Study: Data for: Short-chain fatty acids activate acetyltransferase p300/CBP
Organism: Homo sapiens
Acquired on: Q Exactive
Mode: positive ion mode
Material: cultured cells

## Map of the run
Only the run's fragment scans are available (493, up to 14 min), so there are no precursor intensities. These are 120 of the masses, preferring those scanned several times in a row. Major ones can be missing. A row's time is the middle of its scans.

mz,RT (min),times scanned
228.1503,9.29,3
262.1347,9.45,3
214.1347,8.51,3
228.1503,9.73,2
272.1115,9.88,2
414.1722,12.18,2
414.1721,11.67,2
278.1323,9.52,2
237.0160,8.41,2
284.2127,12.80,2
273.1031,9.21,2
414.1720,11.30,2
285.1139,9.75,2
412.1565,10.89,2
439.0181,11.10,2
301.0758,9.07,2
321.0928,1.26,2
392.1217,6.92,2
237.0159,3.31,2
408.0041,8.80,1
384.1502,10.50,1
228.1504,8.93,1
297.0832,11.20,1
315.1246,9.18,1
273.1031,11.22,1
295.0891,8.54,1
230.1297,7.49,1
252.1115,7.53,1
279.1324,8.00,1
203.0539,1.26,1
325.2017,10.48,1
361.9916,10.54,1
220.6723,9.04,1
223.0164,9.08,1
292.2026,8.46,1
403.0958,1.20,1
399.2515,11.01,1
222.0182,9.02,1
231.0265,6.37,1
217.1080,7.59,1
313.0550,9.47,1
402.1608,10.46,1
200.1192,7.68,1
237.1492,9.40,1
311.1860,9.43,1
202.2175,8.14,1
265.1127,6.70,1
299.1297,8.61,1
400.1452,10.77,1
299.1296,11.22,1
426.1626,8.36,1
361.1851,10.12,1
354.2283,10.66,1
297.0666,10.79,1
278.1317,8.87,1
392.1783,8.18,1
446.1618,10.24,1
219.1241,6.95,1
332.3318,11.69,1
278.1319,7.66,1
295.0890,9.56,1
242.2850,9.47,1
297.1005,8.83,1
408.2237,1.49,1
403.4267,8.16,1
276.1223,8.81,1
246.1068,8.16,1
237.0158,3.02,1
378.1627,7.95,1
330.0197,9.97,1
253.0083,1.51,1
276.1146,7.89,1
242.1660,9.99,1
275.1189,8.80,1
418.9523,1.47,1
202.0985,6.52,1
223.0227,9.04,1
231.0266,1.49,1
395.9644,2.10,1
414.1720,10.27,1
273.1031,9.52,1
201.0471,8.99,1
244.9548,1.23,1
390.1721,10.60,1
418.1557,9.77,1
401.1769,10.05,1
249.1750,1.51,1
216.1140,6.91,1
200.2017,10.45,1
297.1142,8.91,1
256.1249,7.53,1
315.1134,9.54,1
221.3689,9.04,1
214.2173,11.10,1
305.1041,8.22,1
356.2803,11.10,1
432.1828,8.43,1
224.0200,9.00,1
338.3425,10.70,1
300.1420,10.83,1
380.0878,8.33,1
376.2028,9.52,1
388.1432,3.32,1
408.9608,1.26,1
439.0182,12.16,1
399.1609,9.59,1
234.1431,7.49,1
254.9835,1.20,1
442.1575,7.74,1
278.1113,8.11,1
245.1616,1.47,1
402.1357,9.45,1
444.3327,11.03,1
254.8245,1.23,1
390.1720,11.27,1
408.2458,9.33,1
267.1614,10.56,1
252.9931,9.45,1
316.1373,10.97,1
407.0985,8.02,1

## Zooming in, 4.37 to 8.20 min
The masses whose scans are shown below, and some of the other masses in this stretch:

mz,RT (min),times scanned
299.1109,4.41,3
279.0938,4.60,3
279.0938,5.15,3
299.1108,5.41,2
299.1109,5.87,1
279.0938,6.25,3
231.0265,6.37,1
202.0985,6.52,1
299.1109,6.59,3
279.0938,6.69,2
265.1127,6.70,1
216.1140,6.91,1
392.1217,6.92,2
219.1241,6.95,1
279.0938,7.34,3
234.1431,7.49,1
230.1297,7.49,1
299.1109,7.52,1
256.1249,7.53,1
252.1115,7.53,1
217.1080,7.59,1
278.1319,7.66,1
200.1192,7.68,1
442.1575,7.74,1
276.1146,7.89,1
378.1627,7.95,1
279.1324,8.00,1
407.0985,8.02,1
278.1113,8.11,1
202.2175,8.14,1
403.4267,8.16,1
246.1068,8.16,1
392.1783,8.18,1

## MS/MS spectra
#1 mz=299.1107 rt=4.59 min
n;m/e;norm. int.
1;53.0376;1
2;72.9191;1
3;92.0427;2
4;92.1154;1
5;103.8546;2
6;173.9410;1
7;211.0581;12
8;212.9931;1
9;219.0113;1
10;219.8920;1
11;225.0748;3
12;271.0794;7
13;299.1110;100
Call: Likely Triethyl citrate, CCOC(=O)CC(O)(CC(=O)OCC)C(=O)OCC (C12H20O7, [M+Na]+). Likely class: Carboxylic acids and derivatives. A better scan would help confirm this.
Peaks: 299.1110 C12H20NaO7+ precursor; 271.0794 C10H16NaO7+ loss of C2H4; 225.0748 C9H14NaO5+ loss of C3H6O2; 211.0581 C8H12NaO5+ loss of C4H8O2
Structure candidates for C12H20O7 [M+Na]+, most likely first: Triethyl citrate, CCOC(=O)CC(O)(CC(=O)OCC)C(=O)OCC 0.83; not listed 0.17

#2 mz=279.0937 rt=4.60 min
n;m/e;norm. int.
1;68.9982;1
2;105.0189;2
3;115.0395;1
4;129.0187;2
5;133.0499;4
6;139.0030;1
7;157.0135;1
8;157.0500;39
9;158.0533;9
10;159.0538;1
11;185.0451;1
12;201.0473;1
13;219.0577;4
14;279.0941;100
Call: Tentative composition C18H16OP+.

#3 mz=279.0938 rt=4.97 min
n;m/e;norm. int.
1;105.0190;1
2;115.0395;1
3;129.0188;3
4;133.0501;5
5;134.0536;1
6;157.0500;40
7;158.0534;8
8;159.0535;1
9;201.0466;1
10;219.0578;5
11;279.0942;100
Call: Tentative composition C18H16OP+.

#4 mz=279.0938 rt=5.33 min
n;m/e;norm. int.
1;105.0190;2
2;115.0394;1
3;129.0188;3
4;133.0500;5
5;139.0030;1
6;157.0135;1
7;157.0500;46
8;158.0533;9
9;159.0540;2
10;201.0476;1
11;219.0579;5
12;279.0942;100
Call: Tentative composition C18H16OP+.

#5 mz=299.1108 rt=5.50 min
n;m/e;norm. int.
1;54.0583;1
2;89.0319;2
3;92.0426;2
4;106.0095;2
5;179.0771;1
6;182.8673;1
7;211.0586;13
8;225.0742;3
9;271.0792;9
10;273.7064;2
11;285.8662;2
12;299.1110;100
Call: Likely Triethyl citrate, CCOC(=O)CC(O)(CC(=O)OCC)C(=O)OCC or a close isomer (C12H20O7, [M+Na]+). Likely class: Carboxylic acids and derivatives. A better scan would help confirm this.
Peaks: 299.1110 C12H20NaO7+ precursor; 271.0792 C10H16NaO7+ loss of C2H4; 225.0742 C9H14NaO5+ loss of C3H6O2; 211.0586 C8H12NaO5+ loss of C4H8O2
Structure candidates for C12H20O7 [M+Na]+, most likely first: Triethyl citrate, CCOC(=O)CC(O)(CC(=O)OCC)C(=O)OCC 0.38; not listed 0.62

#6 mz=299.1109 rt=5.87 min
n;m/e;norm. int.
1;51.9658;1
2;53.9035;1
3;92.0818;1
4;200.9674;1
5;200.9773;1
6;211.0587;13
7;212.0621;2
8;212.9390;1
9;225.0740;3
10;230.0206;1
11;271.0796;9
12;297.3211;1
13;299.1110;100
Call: Likely Triethyl citrate, CCOC(=O)CC(O)(CC(=O)OCC)C(=O)OCC (C12H20O7, [M+Na]+). Likely class: Carboxylic acids and derivatives. A better scan would help confirm this.
Peaks: 299.1110 C12H20NaO7+ precursor; 271.0796 C10H16NaO7+ loss of C2H4; 225.0740 C9H14NaO5+ loss of C3H6O2; 211.0587 C8H12NaO5+ loss of C4H8O2
Structure candidates for C12H20O7 [M+Na]+, most likely first: Triethyl citrate, CCOC(=O)CC(O)(CC(=O)OCC)C(=O)OCC 0.89; not listed 0.11

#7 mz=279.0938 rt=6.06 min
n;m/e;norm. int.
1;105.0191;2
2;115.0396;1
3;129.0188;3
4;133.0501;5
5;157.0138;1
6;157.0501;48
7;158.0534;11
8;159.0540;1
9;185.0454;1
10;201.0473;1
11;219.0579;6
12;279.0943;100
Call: Tentative composition C18H16OP+.

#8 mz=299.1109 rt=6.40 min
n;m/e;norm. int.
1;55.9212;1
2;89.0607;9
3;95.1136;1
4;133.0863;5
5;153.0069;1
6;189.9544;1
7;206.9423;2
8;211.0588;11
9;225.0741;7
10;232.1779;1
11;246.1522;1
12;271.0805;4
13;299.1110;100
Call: [M+Na]+ of C12H20O7; best candidate, uncertain: Triethyl citrate, CCOC(=O)CC(O)(CC(=O)OCC)C(=O)OCC. Likely class: Carboxylic acids and derivatives.
Peaks: 299.1110 C12H20NaO7+ precursor; 271.0805 C10H16NaO7+ loss of C2H4; 225.0741 C9H14NaO5+ loss of C3H6O2; 211.0588 C8H12NaO5+ loss of C4H8O2; 133.0863 C6H13O3+ loss of C6H7NaO4; 89.0607 C4H9O2+
Structure candidates for C12H20O7 [M+Na]+, most likely first: Triethyl citrate, CCOC(=O)CC(O)(CC(=O)OCC)C(=O)OCC 0.52; not listed 0.48

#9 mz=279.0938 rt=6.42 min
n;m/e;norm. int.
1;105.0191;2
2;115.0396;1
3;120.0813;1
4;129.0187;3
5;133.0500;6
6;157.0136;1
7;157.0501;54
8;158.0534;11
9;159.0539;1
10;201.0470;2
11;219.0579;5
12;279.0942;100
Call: Tentative composition C18H16OP+.

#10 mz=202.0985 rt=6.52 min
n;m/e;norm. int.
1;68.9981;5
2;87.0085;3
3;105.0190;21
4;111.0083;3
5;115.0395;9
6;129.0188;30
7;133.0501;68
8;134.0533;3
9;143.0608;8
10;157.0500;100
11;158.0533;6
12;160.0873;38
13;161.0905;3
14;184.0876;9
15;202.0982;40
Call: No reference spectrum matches. No confident formula. Mass differences fit C2H2O to 160.0873. Low-mass fragments fit 160.0873 C9H10N3+, 143.0608 C9H7N2+.

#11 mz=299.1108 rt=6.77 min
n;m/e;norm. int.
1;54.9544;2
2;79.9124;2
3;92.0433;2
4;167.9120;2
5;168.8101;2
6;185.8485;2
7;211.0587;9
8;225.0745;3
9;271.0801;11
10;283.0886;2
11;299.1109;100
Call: Triethyl citrate, CCOC(=O)CC(O)(CC(=O)OCC)C(=O)OCC or a close isomer (C12H20O7, [M+Na]+). Likely class: Carboxylic acids and derivatives. A better scan would help confirm this.
Peaks: 299.1109 C12H20NaO7+ precursor; 271.0801 C10H16NaO7+ loss of C2H4; 225.0745 C9H14NaO5+ loss of C3H6O2; 211.0587 C8H12NaO5+ loss of C4H8O2
Structure candidates for C12H20O7 [M+Na]+, most likely first: Triethyl citrate, CCOC(=O)CC(O)(CC(=O)OCC)C(=O)OCC 0.39; not listed 0.61

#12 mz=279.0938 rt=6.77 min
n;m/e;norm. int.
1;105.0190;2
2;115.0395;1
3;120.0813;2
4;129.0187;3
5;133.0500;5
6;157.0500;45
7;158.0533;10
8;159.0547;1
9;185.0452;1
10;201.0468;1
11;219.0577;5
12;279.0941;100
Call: Tentative composition C18H16OP+.

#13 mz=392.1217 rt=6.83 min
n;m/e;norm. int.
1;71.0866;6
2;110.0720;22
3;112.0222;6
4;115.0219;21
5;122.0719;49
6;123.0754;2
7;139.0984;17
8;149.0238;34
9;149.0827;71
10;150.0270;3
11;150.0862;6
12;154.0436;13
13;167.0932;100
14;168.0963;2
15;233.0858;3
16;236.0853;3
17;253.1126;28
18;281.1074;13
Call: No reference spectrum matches. Candidate ion formulas, none certain: C16H18N5O7+ 0.15. Low-mass fragments fit 167.0932 C7H11N4O+, 149.0827 C7H9N4+, 139.0984 C6H11N4+, 122.0719 C6H8N3+, 110.0720 C5H8N3+. Often a marker: 110.0720 (histidine immonium); isomers are possible.

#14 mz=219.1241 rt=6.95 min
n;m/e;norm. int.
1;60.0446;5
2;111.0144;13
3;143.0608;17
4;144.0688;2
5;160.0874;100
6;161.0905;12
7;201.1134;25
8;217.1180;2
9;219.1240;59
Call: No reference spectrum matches. Candidate ion formulas, none certain: C11H15N4O+ 0.57. If right, neutral C11H14N4O, [M+H]+. If C11H15N4O+: peaks explained: 201.1134 C11H13N4+, 160.0874 C9H10N3+, 143.0608 C9H7N2+, 60.0446 C2H6NO+. Mass differences fit H2O to 201.1134.

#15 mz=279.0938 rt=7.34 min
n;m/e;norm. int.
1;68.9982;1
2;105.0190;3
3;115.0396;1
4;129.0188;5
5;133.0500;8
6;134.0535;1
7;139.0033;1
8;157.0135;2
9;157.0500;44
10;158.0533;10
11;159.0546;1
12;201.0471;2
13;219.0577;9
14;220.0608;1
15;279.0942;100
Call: Tentative composition C18H16OP+.

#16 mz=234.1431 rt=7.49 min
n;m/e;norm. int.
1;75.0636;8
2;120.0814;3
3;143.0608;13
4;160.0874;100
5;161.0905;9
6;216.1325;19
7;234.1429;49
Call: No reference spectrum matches. No confident formula. Mass differences fit H2O to 216.1325.

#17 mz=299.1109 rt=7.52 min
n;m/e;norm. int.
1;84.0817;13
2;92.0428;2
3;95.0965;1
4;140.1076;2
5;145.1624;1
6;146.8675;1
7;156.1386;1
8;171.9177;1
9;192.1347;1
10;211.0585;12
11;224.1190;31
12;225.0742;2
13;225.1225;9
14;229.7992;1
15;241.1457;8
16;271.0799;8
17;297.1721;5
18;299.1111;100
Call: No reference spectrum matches. No confident formula. Mass differences fit C2H4 to 271.0799. Low-mass fragments fit 140.1076 C8H14NO+.

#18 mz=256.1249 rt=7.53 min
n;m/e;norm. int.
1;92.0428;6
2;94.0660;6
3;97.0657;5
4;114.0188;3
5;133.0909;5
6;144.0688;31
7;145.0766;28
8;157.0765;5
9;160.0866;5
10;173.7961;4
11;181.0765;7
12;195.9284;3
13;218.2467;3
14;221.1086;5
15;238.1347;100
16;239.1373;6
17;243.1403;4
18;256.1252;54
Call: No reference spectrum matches. No confident formula.

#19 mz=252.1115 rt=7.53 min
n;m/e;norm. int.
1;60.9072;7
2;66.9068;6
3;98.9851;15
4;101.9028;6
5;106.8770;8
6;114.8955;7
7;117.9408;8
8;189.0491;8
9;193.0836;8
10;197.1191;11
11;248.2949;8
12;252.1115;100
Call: Ion formula C13H15N3NaO+; adduct and structure open. This ion alone may not settle the call.

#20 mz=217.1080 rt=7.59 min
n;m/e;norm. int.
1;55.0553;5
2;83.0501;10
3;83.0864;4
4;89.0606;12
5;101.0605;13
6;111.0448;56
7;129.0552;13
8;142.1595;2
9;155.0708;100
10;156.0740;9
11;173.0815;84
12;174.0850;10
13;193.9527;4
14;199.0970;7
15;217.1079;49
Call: [M+H]+ of C10H16O5; best candidate, uncertain: Lactone G (AA-DEG), O=C1CCCCC(=O)OCCOCCO1.
Peaks: 217.1079 C10H17O5+ precursor; 199.0970 C10H15O4+ loss of H2O; 173.0815 C8H13O4+ loss of C2H4O; 155.0708 C8H11O3+ loss of C2H6O2; 129.0552 C6H9O3+ loss of C4H8O2; 111.0448 C6H7O2+ loss of C4H10O3; 101.0605 C5H9O2+ loss of C5H8O3; 89.0606 C4H9O2+ loss of C6H8O3; 83.0864 C6H11+ loss of C4H6O5; 83.0501 C5H7O+ loss of C5H10O4; 55.0553 C4H7+ loss of C6H10O5
Structure candidates for C10H16O5 [M+H]+, most likely first: Lactone G (AA-DEG), O=C1CCCCC(=O)OCCOCCO1 0.63; not listed 0.37

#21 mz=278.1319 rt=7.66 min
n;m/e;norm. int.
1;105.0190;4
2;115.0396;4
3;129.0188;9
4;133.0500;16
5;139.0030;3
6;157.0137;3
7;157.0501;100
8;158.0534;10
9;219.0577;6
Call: [M+H]+ of C12H20O7; best candidate, uncertain: Triethyl citrate, CCOC(=O)CC(O)(CC(=O)OCC)C(=O)OCC. The selected precursor is its M+1 isotope peak.

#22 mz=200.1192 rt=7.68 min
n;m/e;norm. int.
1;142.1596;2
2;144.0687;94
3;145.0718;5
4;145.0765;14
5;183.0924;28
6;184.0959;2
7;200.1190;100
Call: [M+H]+ of C12H13N3; best candidate, uncertain: N-(propan-2-ylideneamino)quinolin-2-amine, CC(C)=NNc1ccc2ccccc2n1. Likely class: Quinolines and derivatives.
Peaks: 200.1190 C12H14N3+ precursor; 183.0924 C12H11N2+ loss of NH3; 145.0765 C9H9N2+ loss of C3H5N; 144.0687 C9H8N2+•
Structure candidates for C12H13N3 [M+H]+, most likely first: N-(propan-2-ylideneamino)quinolin-2-amine, CC(C)=NNc1ccc2ccccc2n1 0.61; N-(propan-2-ylideneamino)quinolin-8-amine, CC(C)=NNc1cccc2cccnc12 0.11; not listed 0.28

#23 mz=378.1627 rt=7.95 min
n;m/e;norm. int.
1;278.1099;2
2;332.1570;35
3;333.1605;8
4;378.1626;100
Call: Tentative composition C22H21FN3O2+.
Peaks: 378.1626 C22H21FN3O2+ precursor; 332.1570 C21H19FN3+ loss of CH2O2; 278.1099 C17H13FN3+ loss of C5H8O2

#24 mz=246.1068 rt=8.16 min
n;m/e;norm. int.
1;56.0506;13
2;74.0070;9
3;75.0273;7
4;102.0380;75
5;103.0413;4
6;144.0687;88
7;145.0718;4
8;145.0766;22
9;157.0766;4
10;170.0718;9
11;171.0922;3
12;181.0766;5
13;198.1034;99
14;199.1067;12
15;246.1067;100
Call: Likely formula C13H15N3S ([M+H]+, ion C13H16N3S+).
Peaks: 246.1067 C13H16N3S+ precursor; 198.1034 C12H12N3+ loss of CH4S; 181.0766 C12H9N2+; 170.0718 C10H8N3+ loss of C3H8S; 157.0766 C10H9N2+ loss of C3H7NS; 145.0766 C9H9N2+ loss of C4H7NS; 144.0687 C9H8N2+•; 102.0380 C4H8NS+ loss of C9H8N2; 75.0273 C3H7S+ loss of C10H9N3; 74.0070 C2H4NS+ loss of C11H12N2; 56.0506 C3H6N+ loss of C10H10N2S
Structure candidates for C13H15N3S [M+H]+, most likely first: CCC(=NNc1ccc2ccccc2n1)SC (in silico) 0.22; not listed 0.78

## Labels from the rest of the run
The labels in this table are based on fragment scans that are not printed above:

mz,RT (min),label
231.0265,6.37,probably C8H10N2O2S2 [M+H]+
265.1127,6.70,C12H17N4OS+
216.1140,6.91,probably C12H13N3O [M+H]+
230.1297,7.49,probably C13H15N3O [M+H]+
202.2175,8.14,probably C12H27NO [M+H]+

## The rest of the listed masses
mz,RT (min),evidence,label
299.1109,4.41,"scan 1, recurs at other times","likely Triethyl citrate, C12H20O7 [M+Na]+, usually a lab contaminant (perhaps background, or a peak's tail)"
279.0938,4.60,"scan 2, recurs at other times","tentatively C18H16OP+ (perhaps background, or a peak's tail)"
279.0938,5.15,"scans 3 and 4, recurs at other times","tentatively C18H16OP+ (perhaps background, or a peak's tail)"
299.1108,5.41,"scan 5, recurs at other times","likely Triethyl citrate or an isomer, C12H20O7 [M+Na]+, usually a lab contaminant (perhaps background, or a peak's tail)"
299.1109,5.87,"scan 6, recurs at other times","likely Triethyl citrate, C12H20O7 [M+Na]+, usually a lab contaminant (perhaps background, or a peak's tail)"
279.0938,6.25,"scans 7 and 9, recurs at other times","tentatively C18H16OP+ (perhaps background, or a peak's tail)"
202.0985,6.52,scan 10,unlabelled
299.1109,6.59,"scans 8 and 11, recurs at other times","likely Triethyl citrate or an isomer, C12H20O7 [M+Na]+, usually a lab contaminant (perhaps background, or a peak's tail)"
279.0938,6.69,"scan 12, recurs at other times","tentatively C18H16OP+ (perhaps background, or a peak's tail)"
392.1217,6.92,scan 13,unlabelled
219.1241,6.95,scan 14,unlabelled
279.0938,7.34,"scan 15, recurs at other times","tentatively C18H16OP+ (perhaps background, or a peak's tail)"
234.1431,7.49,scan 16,unlabelled
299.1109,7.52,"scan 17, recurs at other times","unlabelled (perhaps background, or a peak's tail)"
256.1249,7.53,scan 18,unlabelled
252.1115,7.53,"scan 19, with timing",probably [M+Na]+ of the molecule that gives 230.1297 (C13H15N3O)
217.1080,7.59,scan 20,"tentatively Lactone G (AA-DEG), C10H16O5 [M+H]+, usually a lab contaminant"
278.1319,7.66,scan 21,perhaps an isotope peak of C12H21O7+
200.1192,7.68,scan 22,"tentatively N-(propan-2-ylideneamino)quinolin-2-amine, C12H13N3 [M+H]+"
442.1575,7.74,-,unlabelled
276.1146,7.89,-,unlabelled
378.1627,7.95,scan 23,tentatively C22H21FN3O2+
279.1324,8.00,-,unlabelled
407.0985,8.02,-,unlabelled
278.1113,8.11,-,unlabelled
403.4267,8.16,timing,probably [2M+H]+ of the molecule that gives 202.2175 (C12H27NO)
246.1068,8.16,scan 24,probably C13H15N3S [M+H]+
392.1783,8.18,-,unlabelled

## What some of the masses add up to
- At 7.49 min, 2 masses probably come from one molecule, C13H15N3O: 230.1297 [M+H]+ and 252.1115 [M+Na]+.
- At 8.14 min, 2 masses probably come from one molecule, C12H27NO: 202.2175 [M+H]+ and 403.4267 [2M+H]+.